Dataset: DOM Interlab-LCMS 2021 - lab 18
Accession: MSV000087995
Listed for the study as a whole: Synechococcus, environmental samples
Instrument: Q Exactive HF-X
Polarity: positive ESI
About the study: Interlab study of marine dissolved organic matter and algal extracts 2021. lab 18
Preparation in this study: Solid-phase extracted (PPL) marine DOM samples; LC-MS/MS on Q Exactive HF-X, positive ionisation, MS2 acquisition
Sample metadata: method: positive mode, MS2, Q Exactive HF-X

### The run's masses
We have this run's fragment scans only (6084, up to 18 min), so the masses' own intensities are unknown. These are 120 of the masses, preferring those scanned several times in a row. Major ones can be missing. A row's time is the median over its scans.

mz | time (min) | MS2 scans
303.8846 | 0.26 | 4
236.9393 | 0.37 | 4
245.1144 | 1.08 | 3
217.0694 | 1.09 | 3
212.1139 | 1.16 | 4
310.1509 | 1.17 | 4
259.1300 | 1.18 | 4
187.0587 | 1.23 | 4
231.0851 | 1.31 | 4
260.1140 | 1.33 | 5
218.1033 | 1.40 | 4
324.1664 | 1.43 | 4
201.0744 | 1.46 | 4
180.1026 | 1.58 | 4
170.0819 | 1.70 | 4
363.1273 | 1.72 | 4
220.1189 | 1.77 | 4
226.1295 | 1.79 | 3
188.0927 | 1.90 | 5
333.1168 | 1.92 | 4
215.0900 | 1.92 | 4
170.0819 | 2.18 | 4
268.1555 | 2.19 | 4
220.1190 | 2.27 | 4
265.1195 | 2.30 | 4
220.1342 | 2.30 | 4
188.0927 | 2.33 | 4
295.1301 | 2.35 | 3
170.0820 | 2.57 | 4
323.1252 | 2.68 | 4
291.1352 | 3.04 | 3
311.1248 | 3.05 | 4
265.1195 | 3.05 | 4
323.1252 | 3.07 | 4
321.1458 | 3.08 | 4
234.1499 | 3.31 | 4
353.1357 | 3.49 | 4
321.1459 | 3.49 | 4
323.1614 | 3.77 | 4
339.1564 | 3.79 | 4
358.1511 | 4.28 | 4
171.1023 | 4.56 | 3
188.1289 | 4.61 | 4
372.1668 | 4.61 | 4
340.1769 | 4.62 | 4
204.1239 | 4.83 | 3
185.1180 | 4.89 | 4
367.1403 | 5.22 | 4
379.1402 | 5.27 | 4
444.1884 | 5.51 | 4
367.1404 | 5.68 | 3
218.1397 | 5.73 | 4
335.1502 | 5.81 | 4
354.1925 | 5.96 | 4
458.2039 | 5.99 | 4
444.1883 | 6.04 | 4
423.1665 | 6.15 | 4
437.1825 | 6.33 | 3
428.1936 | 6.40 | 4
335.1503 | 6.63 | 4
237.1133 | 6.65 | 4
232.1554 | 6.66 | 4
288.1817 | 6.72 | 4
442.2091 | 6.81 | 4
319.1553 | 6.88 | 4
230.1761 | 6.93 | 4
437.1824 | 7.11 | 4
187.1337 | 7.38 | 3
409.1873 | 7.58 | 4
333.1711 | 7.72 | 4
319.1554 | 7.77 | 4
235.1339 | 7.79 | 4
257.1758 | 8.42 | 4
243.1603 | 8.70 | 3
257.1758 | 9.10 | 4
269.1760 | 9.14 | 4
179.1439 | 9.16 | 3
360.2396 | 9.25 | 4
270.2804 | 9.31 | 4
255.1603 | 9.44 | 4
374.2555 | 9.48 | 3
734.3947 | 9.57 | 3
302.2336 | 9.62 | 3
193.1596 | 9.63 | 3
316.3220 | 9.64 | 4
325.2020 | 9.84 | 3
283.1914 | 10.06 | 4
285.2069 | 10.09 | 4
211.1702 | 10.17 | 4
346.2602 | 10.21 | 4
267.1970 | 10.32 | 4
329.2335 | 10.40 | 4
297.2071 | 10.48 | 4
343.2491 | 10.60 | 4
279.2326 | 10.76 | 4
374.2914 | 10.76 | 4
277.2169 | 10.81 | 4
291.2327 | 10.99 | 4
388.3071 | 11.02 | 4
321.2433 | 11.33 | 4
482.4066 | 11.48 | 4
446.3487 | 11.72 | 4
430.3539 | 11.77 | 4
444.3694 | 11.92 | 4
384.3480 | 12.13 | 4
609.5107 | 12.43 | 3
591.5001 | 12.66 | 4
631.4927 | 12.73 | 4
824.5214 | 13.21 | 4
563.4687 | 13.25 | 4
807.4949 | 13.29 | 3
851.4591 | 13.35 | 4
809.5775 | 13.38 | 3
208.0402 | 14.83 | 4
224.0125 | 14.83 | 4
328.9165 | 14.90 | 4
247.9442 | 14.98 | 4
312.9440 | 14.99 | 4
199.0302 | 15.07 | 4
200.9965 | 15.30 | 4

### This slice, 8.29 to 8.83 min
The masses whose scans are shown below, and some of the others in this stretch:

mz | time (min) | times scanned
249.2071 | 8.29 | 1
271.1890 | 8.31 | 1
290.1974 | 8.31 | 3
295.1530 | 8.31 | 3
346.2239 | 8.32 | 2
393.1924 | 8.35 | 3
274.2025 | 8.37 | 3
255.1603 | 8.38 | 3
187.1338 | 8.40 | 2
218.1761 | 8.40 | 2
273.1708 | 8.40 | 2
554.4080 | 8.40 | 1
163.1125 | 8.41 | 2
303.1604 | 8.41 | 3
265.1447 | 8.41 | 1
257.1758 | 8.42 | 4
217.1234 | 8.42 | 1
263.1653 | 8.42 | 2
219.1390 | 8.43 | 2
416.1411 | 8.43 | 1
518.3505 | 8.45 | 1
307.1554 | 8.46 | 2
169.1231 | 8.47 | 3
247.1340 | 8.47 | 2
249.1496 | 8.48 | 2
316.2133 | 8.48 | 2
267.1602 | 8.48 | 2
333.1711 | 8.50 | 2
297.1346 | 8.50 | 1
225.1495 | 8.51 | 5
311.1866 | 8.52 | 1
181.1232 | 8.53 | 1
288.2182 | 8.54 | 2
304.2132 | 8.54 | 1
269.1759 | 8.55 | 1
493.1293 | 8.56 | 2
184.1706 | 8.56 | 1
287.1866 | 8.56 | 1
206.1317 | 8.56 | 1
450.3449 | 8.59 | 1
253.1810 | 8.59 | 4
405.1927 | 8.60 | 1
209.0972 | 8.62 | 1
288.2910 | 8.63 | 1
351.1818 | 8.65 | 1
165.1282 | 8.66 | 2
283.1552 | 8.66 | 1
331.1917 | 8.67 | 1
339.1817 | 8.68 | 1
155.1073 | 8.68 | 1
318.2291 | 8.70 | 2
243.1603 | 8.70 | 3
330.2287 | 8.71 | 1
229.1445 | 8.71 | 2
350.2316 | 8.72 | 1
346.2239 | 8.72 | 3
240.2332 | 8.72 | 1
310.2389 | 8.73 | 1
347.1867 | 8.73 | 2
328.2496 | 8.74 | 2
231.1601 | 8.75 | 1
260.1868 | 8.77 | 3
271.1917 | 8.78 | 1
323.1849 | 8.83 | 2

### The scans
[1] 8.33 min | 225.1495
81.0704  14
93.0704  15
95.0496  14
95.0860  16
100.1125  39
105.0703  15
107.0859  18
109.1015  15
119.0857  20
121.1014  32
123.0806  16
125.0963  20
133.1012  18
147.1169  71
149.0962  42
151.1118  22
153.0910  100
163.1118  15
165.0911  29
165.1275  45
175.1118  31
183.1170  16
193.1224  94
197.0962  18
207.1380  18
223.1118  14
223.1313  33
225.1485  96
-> C13H21O3+; most likely C13H20O3 as [M+H]+. No structure assigned. Estimated probability 0.92.
Fragment ions:
- m/z 225.1485 precursor
- m/z 207.1380 C13H19O2+ (H2O lost)
- m/z 193.1224 C12H17O2+ (CH4O lost)
- m/z 175.1118 C12H15O+
- m/z 165.1275 C11H17O+ (C2H4O2 lost)
- m/z 165.0911 C10H13O2+ (C3H8O lost)
- m/z 163.1118 C11H15O+ (C2H6O2 lost)
- m/z 153.0910 C9H13O2+ (C4H8O lost)
- m/z 151.1118 C10H15O+ (C3H6O2 lost)
- m/z 149.0962 C10H13O+ (C3H8O2 lost)
- m/z 147.1169 C11H15+ (C2H6O3 lost)
- m/z 133.1012 C10H13+ (C3H8O3 lost)
- m/z 125.0963 C8H13O+
- m/z 123.0806 C8H11O+
- m/z 121.1014 C9H13+
- m/z 119.0857 C9H11+
- m/z 109.1015 C8H13+
- m/z 107.0859 C8H11+
- m/z 105.0703 C8H9+
- m/z 95.0860 C7H11+
- m/z 95.0496 C6H7O+
- m/z 93.0704 C7H9+
- m/z 81.0704 C6H9+

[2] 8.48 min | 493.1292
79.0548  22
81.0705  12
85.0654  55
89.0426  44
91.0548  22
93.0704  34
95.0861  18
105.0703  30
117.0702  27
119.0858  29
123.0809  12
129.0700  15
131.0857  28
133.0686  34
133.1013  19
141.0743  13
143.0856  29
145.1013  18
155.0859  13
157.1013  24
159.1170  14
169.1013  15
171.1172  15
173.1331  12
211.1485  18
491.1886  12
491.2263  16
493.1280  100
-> Fragments with one fitting formula: 173.1331 C13H17+, 171.1172 C13H15+, 169.1013 C13H13+, 159.1170 C12H15+, 157.1013 C12H13+, 155.0859 C12H11+, 145.1013 C11H13+, 143.0856 C11H11+, 133.1013 C10H13+, 131.0857 C10H11+, 129.0700 C10H9+, 123.0809 C8H11O+, 119.0858 C9H11+, 117.0702 C9H9+, 105.0703 C8H9+, 95.0861 C7H11+, 93.0704 C7H9+, 91.0548 C7H7+, 85.0654 C5H9O+, 81.0705 C6H9+, 79.0548 C6H7+. Often a marker: 91.0548 (benzyl or tropylium); isomers are possible. Ranked ion formulas (unconfirmed): C22H25N2O9S+ 0.12. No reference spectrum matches.

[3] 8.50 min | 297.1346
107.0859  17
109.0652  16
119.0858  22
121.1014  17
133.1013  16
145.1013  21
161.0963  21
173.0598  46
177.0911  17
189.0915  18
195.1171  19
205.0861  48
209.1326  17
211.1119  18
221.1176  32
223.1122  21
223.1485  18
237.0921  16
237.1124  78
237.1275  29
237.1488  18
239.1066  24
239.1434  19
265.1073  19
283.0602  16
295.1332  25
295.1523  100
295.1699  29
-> Best ion formula, uncertain: C15H21O6+. Estimated probability 0.54.
Candidates for C15H20O6 [M+H]+, with the chance of each:
- COC(=O)C1C(C(=O)OC)C2(C)CC(C)C1C1(CO1)C2=O 0.10
- COC(=O)C1=C(O)C(C(=O)OC)C2CC(=O)CC1C2(C)C 0.04
- COC(=O)C1C2OC(C)(C1C(=O)OC)C1(CCCC1)C2=O 0.04
- something else 0.82
Fragment ions:
- m/z 265.1073 C14H17O5+ (CH4O lost)
- m/z 237.1124 C13H17O4+ (C2H4O2 lost)
- m/z 221.1176 C13H17O3+ (C2H4O3 lost)
- m/z 205.0861 C12H13O3+ (C3H8O3 lost)
- m/z 189.0915 C12H13O2+
- m/z 177.0911 C11H13O2+
- m/z 161.0963 C11H13O+
- m/z 145.1013 C11H13+
- m/z 133.1013 C10H13+
- m/z 121.1014 C9H13+
- m/z 119.0858 C9H11+
- m/z 109.0652 C7H9O+
- m/z 107.0859 C8H11+

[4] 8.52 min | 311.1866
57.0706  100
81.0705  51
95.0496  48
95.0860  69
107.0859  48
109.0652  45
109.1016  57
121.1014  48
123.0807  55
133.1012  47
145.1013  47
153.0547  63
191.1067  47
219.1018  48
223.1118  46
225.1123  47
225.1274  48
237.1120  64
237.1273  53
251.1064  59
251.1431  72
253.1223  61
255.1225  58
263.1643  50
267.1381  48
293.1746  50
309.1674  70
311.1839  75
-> C17H27O5+; most likely C17H26O5 as [M+H]+. No structure assigned. Estimated probability 0.85.
Candidates for C17H26O5 [M+H]+, with the chance of each:
- Botrydial, CC(=O)OC1CC(C)C(C=O)C2(O)C1C(C)(C)CC2(C)C=O 0.16
- 3-Hydroxy-6,8-dimethoxy-7(11)-eremophilen-12,8-olide, COC1C2=C(C)C(=O)OC2(OC)CC2CCC(O)C(C)C21C 0.06
- something else 0.78
Fragment ions:
- m/z 311.1839 precursor
- m/z 293.1746 C17H25O4+ (H2O lost)
- m/z 263.1643 C16H23O3+ (CH4O2 lost)
- m/z 255.1225 C13H19O5+ (C4H8 lost)
- m/z 237.1120 C13H17O4+ (C4H10O lost)
- m/z 225.1274 C16H17O+
- m/z 225.1123 C12H17O4+ (C5H10O lost)
- m/z 223.1118 C16H15O+
- m/z 191.1067 C12H15O2+
- m/z 153.0547 C8H9O3+
- m/z 145.1013 C11H13+
- m/z 133.1012 C10H13+
- m/z 123.0807 C8H11O+
- m/z 121.1014 C9H13+
- m/z 109.1016 C8H13+
- m/z 109.0652 C7H9O+
- m/z 107.0859 C8H11+
- m/z 95.0860 C7H11+
- m/z 95.0496 C6H7O+
- m/z 81.0705 C6H9+
- m/z 57.0706 C4H9+

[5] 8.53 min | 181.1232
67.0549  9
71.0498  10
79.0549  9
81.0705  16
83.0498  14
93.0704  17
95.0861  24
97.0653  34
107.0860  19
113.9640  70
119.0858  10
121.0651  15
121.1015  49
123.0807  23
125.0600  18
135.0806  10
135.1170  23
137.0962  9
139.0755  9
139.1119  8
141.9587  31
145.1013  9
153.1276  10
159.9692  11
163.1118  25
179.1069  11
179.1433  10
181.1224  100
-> C11H17O2+; most likely C11H16O2 as [M+H]+. No structure assigned. Estimated probability 0.77.
Fragment ions:
- m/z 181.1224 precursor
- m/z 163.1118 C11H15O+ (H2O lost)
- m/z 153.1276 C10H17O+ (CO lost)
- m/z 145.1013 C11H13+ (2 H2O lost)
- m/z 139.1119 C9H15O+ (C2H2O lost)
- m/z 139.0755 C8H11O2+ (C3H6 lost)
- m/z 137.0962 C9H13O+ (C2H4O lost)
- m/z 135.1170 C10H15+ (CH2O2 lost)
- m/z 135.0806 C9H11O+ (C2H6O lost)
- m/z 125.0600 C7H9O2+ (C4H8 lost)
- m/z 123.0807 C8H11O+ (C3H6O lost)
- m/z 121.1015 C9H13+ (C2H4O2 lost)
- m/z 121.0651 C8H9O+ (C3H8O lost)
- m/z 119.0858 C9H11+ (C2H6O2 lost)
- m/z 107.0860 C8H11+ (C3H6O2 lost)
- m/z 97.0653 C6H9O+ (C5H8O lost)
- m/z 95.0861 C7H11+ (C4H6O2 lost)
- m/z 93.0704 C7H9+ (C4H8O2 lost)
- m/z 83.0498 C5H7O+ (C6H10O lost)
- m/z 81.0705 C6H9+
- m/z 79.0549 C6H7+
- m/z 71.0498 C4H7O+
- m/z 67.0549 C5H7+

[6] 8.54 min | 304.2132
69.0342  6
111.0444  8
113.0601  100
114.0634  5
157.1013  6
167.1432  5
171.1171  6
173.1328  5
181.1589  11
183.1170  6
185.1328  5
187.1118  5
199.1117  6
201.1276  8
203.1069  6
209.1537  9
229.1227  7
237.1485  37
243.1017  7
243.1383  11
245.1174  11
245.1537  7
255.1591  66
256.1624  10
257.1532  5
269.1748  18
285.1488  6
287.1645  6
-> C15H30NO5+; most likely C15H26O5 as [M+NH4]+. No structure assigned. Estimated probability 0.84.
Fragment ions:
- m/z 269.1748 C15H25O4+ (H2O + NH3 lost)
- m/z 255.1591 C14H23O4+
- m/z 237.1485 C14H21O3+
- m/z 209.1537 C13H21O2+
- m/z 201.1276 C14H17O+
- m/z 187.1118 C13H15O+
- m/z 185.1328 C14H17+
- m/z 181.1589 C12H21O+
- m/z 173.1328 C13H17+
- m/z 171.1171 C13H15+
- m/z 167.1432 C11H19O+
- m/z 157.1013 C12H13+
- m/z 113.0601 C6H9O2+
- m/z 111.0444 C6H7O2+
- m/z 69.0342 C4H5O+

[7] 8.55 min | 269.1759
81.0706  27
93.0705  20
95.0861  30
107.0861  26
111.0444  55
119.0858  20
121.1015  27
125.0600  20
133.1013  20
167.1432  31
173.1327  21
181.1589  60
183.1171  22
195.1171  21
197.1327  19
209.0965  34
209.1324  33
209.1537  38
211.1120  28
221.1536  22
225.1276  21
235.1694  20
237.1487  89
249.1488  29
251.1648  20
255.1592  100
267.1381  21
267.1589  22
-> C15H25O4+; most likely C15H24O4 as [M+H]+. No structure assigned. Estimated probability 0.71.
Fragment ions:
- m/z 255.1592 C14H23O4+ (CH2 lost)
- m/z 251.1648 C15H23O3+ (H2O lost)
- m/z 237.1487 C14H21O3+ (CH4O lost)
- m/z 221.1536 C14H21O2+ (CH4O2 lost)
- m/z 209.1537 C13H21O2+ (C2H4O2 lost)
- m/z 197.1327 C15H17+
- m/z 183.1171 C14H15+
- m/z 181.1589 C12H21O+ (C3H4O3 lost)
- m/z 173.1327 C13H17+
- m/z 167.1432 C11H19O+
- m/z 133.1013 C10H13+
- m/z 125.0600 C7H9O2+
- m/z 121.1015 C9H13+
- m/z 119.0858 C9H11+
- m/z 111.0444 C6H7O2+
- m/z 107.0861 C8H11+
- m/z 95.0861 C7H11+
- m/z 93.0705 C7H9+
- m/z 81.0706 C6H9+

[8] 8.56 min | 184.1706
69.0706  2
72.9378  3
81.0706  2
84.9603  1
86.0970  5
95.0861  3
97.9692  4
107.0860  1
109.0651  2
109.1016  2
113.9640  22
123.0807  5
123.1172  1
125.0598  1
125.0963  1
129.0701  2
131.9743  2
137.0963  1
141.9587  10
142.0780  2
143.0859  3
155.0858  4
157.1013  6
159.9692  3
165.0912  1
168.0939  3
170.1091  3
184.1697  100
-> Composition C11H22NO+; not identified further.

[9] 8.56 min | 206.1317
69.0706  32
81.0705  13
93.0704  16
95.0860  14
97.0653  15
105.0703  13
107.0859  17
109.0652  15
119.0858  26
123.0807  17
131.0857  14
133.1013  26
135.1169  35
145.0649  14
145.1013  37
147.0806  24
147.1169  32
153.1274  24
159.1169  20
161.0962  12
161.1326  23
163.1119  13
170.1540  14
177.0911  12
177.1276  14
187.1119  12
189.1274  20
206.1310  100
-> Losses from the precursor: HCl to 170.1540. Fragments with one fitting formula: 161.1326 C12H17+, 159.1169 C12H15+, 147.1169 C11H15+, 145.1013 C11H13+, 135.1169 C10H15+, 133.1013 C10H13+, 131.0857 C10H11+, 69.0706 C5H9+. Formula: undetermined. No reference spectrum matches.

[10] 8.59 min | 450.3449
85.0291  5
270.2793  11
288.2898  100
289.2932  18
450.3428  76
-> C23H48NO7+; most likely C23H47NO7 as [M+H]+. No structure assigned. Estimated probability 0.84.
Fragment ions:
- m/z 450.3428 precursor
- m/z 288.2898 C17H38NO2+
- m/z 270.2793 C17H36NO+
- m/z 85.0291 C4H5O2+

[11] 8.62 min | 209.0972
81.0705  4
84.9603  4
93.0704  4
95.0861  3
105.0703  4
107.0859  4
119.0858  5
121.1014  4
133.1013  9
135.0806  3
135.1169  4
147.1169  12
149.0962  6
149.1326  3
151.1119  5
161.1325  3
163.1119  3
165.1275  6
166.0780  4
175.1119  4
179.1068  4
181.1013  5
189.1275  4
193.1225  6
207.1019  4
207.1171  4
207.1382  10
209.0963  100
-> Best ion formula, uncertain: C15H13O+. May be an in-source fragment.

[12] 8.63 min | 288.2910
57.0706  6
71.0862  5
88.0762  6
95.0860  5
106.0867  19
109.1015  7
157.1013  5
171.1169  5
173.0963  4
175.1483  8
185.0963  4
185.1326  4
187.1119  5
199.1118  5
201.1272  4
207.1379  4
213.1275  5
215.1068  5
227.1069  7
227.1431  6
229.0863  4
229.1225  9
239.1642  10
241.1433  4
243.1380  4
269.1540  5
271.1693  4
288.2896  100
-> Best ion formula, uncertain: C17H38NO2+.

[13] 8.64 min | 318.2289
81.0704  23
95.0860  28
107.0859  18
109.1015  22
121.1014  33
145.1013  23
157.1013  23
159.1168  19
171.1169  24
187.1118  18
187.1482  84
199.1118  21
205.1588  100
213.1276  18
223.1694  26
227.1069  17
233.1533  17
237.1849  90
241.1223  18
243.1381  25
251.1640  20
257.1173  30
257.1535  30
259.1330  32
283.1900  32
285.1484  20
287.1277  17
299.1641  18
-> Best ion formula, uncertain: C16H32NO5+. Estimated probability 0.56.
Fragment ions:
- m/z 283.1900 C16H27O4+ (H2O + NH3 lost)
- m/z 251.1640 C15H23O3+
- m/z 237.1849 C15H25O2+
- m/z 233.1533 C15H21O2+
- m/z 223.1694 C14H23O2+
- m/z 205.1588 C14H21O+
- m/z 187.1482 C14H19+
- m/z 187.1118 C13H15O+
- m/z 171.1169 C13H15+
- m/z 159.1168 C12H15+
- m/z 157.1013 C12H13+
- m/z 145.1013 C11H13+
- m/z 121.1014 C9H13+
- m/z 109.1015 C8H13+
- m/z 107.0859 C8H11+
- m/z 95.0860 C7H11+
- m/z 81.0704 C6H9+

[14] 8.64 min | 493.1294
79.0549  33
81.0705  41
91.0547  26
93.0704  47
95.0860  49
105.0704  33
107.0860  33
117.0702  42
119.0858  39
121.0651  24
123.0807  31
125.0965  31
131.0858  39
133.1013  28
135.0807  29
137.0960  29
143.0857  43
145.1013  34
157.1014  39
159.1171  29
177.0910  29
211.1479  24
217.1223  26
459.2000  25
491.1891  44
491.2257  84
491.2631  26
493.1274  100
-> Fragments with one fitting formula: 159.1171 C12H15+, 157.1014 C12H13+, 145.1013 C11H13+, 143.0857 C11H11+, 133.1013 C10H13+, 131.0858 C10H11+, 125.0965 C8H13O+, 119.0858 C9H11+, 117.0702 C9H9+, 107.0860 C8H11+, 105.0704 C8H9+, 95.0860 C7H11+, 93.0704 C7H9+, 91.0547 C7H7+, 81.0705 C6H9+, 79.0549 C6H7+. Often a marker: 91.0547 (benzyl or tropylium); isomers are possible. Formula: undetermined. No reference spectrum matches.

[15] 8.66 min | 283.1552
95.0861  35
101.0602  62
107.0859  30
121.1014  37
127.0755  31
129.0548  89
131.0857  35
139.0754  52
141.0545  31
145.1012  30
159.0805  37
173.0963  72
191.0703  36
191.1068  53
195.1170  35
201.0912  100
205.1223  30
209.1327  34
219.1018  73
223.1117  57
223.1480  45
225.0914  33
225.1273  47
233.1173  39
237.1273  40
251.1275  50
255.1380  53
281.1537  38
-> C15H23O5+; most likely C15H22O5 as [M+H]+. No structure assigned. Estimated probability 0.86.
Fragment ions:
- m/z 251.1275 C14H19O4+ (CH4O lost)
- m/z 233.1173 C14H17O3+
- m/z 219.1018 C13H15O3+
- m/z 205.1223 C13H17O2+ (C2H6O3 lost)
- m/z 201.0912 C13H13O2+
- m/z 191.1068 C12H15O2+ (C3H8O3 lost)
- m/z 173.0963 C12H13O+
- m/z 145.1012 C11H13+
- m/z 141.0545 C7H9O3+
- m/z 139.0754 C8H11O2+
- m/z 131.0857 C10H11+
- m/z 129.0548 C6H9O3+
- m/z 127.0755 C7H11O2+
- m/z 121.1014 C9H13+
- m/z 107.0859 C8H11+
- m/z 101.0602 C5H9O2+
- m/z 95.0861 C7H11+

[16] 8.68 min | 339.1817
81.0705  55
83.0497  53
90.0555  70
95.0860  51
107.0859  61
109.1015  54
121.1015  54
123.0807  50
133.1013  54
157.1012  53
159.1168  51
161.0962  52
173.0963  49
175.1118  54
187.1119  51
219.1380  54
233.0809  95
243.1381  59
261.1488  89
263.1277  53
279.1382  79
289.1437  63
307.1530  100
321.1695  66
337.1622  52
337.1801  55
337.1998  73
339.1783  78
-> Best ion formula, uncertain: C18H27O6+. Estimated probability 0.81.
Fragment ions:
- m/z 339.1783 precursor
- m/z 321.1695 C18H25O5+ (H2O lost)
- m/z 289.1437 C17H21O4+
- m/z 263.1277 C15H19O4+ (C3H8O2 lost)
- m/z 261.1488 C16H21O3+ (C2H6O3 lost)
- m/z 243.1381 C16H19O2+
- m/z 219.1380 C14H19O2+
- m/z 187.1119 C13H15O+
- m/z 175.1118 C12H15O+
- m/z 173.0963 C12H13O+
- m/z 161.0962 C11H13O+
- m/z 159.1168 C12H15+
- m/z 157.1012 C12H13+
- m/z 133.1013 C10H13+
- m/z 123.0807 C8H11O+
- m/z 121.1015 C9H13+
- m/z 109.1015 C8H13+
- m/z 107.0859 C8H11+
- m/z 95.0860 C7H11+
- m/z 83.0497 C5H7O+
- m/z 81.0705 C6H9+

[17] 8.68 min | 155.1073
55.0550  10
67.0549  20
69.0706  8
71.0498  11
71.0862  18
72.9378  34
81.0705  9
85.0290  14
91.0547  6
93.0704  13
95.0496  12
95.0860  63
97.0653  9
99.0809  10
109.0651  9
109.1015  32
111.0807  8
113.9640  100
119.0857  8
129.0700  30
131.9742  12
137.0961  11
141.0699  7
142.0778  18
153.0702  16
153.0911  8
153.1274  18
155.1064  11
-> Composition C9H15O2+; not identified further.

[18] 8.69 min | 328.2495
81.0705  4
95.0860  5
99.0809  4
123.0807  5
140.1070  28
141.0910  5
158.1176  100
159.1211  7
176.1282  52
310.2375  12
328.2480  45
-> [M+H]+ of C18H33NO4; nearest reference CC(C)CC1NC(=O)CCCCCCCC(C)OC(=O)CC1O, or a close isomer.
Fragment ions:
- m/z 328.2480 precursor
- m/z 310.2375 C18H32NO3+ (H2O lost)
- m/z 176.1282 C8H18NO3+
- m/z 158.1176 C8H16NO2+
- m/z 140.1070 C8H14NO+
- m/z 123.0807 C8H11O+

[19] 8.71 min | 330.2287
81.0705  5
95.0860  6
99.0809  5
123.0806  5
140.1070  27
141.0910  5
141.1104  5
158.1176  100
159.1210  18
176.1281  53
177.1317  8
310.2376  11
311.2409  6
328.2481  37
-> C17H32NO5+; most likely C17H31NO5 as [M+H]+. No structure assigned. Estimated probability 0.86.
Fragment ions:
- m/z 176.1281 C8H18NO3+
- m/z 158.1176 C8H16NO2+
- m/z 141.0910 C8H13O2+
- m/z 140.1070 C8H14NO+
- m/z 123.0806 C8H11O+
- m/z 99.0809 C6H11O+
- m/z 95.0860 C7H11+
- m/z 81.0705 C6H9+

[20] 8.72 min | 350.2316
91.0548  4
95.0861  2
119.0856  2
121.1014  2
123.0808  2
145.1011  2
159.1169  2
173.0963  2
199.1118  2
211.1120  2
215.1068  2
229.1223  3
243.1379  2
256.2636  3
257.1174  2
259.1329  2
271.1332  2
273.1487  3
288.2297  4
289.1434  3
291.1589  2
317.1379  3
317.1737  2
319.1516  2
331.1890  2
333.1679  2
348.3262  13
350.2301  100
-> Elutes with scan 18, and together they fit one molecule, C18H33NO4, as [M+H]+ there and [M+Na]+ here. Without that clue: Losses from the precursor: C3H9N to 291.1589. Fragments with one fitting formula: 159.1169 C12H15+, 145.1011 C11H13+, 121.1014 C9H13+, 119.0856 C9H11+, 95.0861 C7H11+, 91.0548 C7H7+. Often a marker: 91.0548 (benzyl or tropylium); isomers are possible. Formula: undetermined. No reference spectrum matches.

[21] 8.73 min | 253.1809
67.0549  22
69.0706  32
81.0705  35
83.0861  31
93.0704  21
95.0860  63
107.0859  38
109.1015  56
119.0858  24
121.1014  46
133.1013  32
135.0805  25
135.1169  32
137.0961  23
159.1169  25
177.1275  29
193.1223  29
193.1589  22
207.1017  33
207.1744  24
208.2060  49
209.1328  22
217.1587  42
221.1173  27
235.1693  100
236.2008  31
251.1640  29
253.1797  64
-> C15H25O3+; most likely C15H24O3 as [M+H]+. No structure assigned. Estimated probability 0.88.
Fragment ions:
- m/z 253.1797 precursor
- m/z 235.1693 C15H23O2+ (H2O lost)
- m/z 217.1587 C15H21O+ (2 H2O lost)
- m/z 207.1744 C14H23O+ (CH2O2 lost)
- m/z 193.1589 C13H21O+ (C2H4O2 lost)
- m/z 193.1223 C12H17O2+ (C3H8O lost)
- m/z 177.1275 C12H17O+ (C3H8O2 lost)
- m/z 159.1169 C12H15+
- m/z 137.0961 C9H13O+
- m/z 135.1169 C10H15+
- m/z 135.0805 C9H11O+
- m/z 133.1013 C10H13+
- m/z 121.1014 C9H13+
- m/z 119.0858 C9H11+
- m/z 109.1015 C8H13+
- m/z 107.0859 C8H11+
- m/z 95.0860 C7H11+
- m/z 93.0704 C7H9+
- m/z 83.0861 C6H11+
- m/z 81.0705 C6H9+
- m/z 69.0706 C5H9+
- m/z 67.0549 C5H7+

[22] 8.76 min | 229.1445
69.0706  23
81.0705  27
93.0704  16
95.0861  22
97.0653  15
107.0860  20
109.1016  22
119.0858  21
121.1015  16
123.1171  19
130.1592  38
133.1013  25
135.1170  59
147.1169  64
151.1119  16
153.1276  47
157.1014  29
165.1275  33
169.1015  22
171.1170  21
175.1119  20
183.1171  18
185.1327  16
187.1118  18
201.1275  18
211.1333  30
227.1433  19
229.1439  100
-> C12H21O4+; most likely C12H20O4 as [M+H]+. No structure assigned. Estimated probability 0.87.
Fragment ions:
- m/z 229.1439 precursor
- m/z 211.1333 C12H19O3+ (H2O lost)
- m/z 175.1119 C12H15O+ (3 H2O lost)
- m/z 165.1275 C11H17O+ (CH2O2 + H2O lost)
- m/z 157.1014 C12H13+
- m/z 153.1276 C10H17O+ (C2H4O3 lost)
- m/z 151.1119 C10H15O+ (C2H6O3 lost)
- m/z 147.1169 C11H15+
- m/z 135.1170 C10H15+ (C2H6O4 lost)
- m/z 133.1013 C10H13+
- m/z 123.1171 C9H15+
- m/z 121.1015 C9H13+
- m/z 119.0858 C9H11+
- m/z 109.1016 C8H13+
- m/z 107.0860 C8H11+
- m/z 97.0653 C6H9O+
- m/z 95.0861 C7H11+
- m/z 93.0704 C7H9+
- m/z 81.0705 C6H9+
- m/z 69.0706 C5H9+

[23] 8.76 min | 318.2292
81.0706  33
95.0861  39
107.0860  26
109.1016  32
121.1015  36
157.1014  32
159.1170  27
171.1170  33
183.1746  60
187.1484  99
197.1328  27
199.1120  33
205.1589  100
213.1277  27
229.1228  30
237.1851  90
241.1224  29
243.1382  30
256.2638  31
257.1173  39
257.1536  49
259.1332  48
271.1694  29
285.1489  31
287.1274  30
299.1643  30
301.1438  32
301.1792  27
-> Best ion formula, uncertain: C16H32NO5+.

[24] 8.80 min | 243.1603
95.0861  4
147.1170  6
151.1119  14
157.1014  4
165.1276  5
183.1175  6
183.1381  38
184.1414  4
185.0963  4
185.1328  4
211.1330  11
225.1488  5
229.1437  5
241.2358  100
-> Best ion formula, uncertain: C13H23O4+.

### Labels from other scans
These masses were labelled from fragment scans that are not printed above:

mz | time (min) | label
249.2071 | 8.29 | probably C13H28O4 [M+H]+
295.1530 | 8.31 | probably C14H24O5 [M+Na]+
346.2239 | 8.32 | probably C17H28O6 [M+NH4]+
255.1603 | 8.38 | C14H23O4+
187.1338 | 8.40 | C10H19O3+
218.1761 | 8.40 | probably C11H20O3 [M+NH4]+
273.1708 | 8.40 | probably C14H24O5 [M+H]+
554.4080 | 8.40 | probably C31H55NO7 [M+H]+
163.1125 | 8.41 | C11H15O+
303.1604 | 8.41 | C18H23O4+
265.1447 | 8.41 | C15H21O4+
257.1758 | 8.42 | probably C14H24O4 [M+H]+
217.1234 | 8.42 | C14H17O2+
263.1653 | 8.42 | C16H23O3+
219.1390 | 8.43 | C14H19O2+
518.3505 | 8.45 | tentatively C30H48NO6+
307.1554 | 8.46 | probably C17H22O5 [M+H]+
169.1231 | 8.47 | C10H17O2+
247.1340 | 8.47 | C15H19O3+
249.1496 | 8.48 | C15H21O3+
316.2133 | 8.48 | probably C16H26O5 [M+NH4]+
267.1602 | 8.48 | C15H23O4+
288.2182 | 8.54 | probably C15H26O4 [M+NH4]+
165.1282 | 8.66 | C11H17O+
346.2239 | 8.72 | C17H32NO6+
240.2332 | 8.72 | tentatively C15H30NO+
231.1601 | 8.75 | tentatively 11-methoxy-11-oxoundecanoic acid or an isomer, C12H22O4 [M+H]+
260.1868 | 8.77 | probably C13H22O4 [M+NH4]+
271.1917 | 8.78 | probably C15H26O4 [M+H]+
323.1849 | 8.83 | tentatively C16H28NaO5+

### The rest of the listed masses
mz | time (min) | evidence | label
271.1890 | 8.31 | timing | probably [M+Na]+ of the molecule that gives 249.2071 (C13H28O4)
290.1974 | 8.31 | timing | probably [M+NH4]+ of the molecule that gives 295.1530 (C14H24O5)
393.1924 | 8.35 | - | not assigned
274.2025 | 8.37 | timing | probably [M+NH4]+ of the molecule that gives 257.1758 (C14H24O4)
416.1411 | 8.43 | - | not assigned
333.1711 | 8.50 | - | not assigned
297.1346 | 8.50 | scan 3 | tentatively C15H21O6+
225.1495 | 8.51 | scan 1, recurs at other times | probably C13H20O3 [M+H]+ (perhaps background, or a peak's tail)
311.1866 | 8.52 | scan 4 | probably C17H26O5 [M+H]+
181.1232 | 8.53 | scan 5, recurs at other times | probably C11H16O2 [M+H]+ (perhaps background, or a peak's tail)
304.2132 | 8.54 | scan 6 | probably C15H26O5 [M+NH4]+
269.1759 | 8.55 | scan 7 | probably C15H24O4 [M+H]+
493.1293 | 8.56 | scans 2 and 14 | not assigned
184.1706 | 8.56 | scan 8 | probably C11H22NO+
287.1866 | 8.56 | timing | probably [M+H]+ of the molecule that gives 304.2132 (C15H26O5)
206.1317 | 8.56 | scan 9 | not assigned
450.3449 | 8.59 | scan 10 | probably C23H47NO7 [M+H]+
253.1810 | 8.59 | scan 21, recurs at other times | probably C15H24O3 [M+H]+ (perhaps background, or a peak's tail)
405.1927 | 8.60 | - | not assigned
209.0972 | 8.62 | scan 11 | tentatively C15H13O+
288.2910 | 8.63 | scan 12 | tentatively C17H38NO2+
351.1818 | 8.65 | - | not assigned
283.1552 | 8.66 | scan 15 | probably C15H22O5 [M+H]+
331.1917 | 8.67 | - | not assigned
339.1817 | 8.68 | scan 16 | tentatively C18H27O6+
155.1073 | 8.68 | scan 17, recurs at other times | probably C9H15O2+ (perhaps background, or a peak's tail)
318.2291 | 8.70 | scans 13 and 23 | tentatively C16H32NO5+
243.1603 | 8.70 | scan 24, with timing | probably [M+H]+ of the molecule that gives 260.1868 (C13H22O4)
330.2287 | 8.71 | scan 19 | probably C17H31NO5 [M+H]+
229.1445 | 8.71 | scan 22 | probably C12H20O4 [M+H]+
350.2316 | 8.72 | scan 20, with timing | probably [M+Na]+ of the molecule that gives 328.2496 (tentatively CC(C)CC1NC(=O)CCCCCCCC(C)OC(=O)CC1O or an isomer)
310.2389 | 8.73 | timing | probably [M+H-H2O]+ of the molecule that gives 328.2496 (tentatively CC(C)CC1NC(=O)CCCCCCCC(C)OC(=O)CC1O or an isomer)
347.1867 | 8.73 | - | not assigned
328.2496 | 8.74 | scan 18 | tentatively CC(C)CC1NC(=O)CCCCCCCC(C)OC(=O)CC1O or an isomer, C18H33NO4 [M+H]+

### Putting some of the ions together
- At 8.29 min, 2 masses probably come from one molecule, C13H28O4: 249.2071 [M+H]+ and 271.1890 [M+Na]+.
- At 8.31 min, 2 masses probably come from one molecule, C14H24O5: 295.1530 [M+Na]+ and 290.1974 [M+NH4]+.
- At 8.42 min, 2 masses probably come from one molecule, C14H24O4: 257.1758 [M+H]+ and 274.2025 [M+NH4]+.
- At 8.54 min, 2 masses probably come from one molecule, C15H26O5: 304.2132 [M+NH4]+ and 287.1866 [M+H]+.
- At 8.74 min, 3 masses probably come from one molecule, tentatively CC(C)CC1NC(=O)CCCCCCCC(C)OC(=O)CC1O or an isomer (C18H33NO4): 328.2496 [M+H]+, 350.2316 [M+Na]+ and 310.2389 [M+H-H2O]+.
- At 8.77 min, 2 masses probably come from one molecule, C13H22O4: 260.1868 [M+NH4]+ and 243.1603 [M+H]+.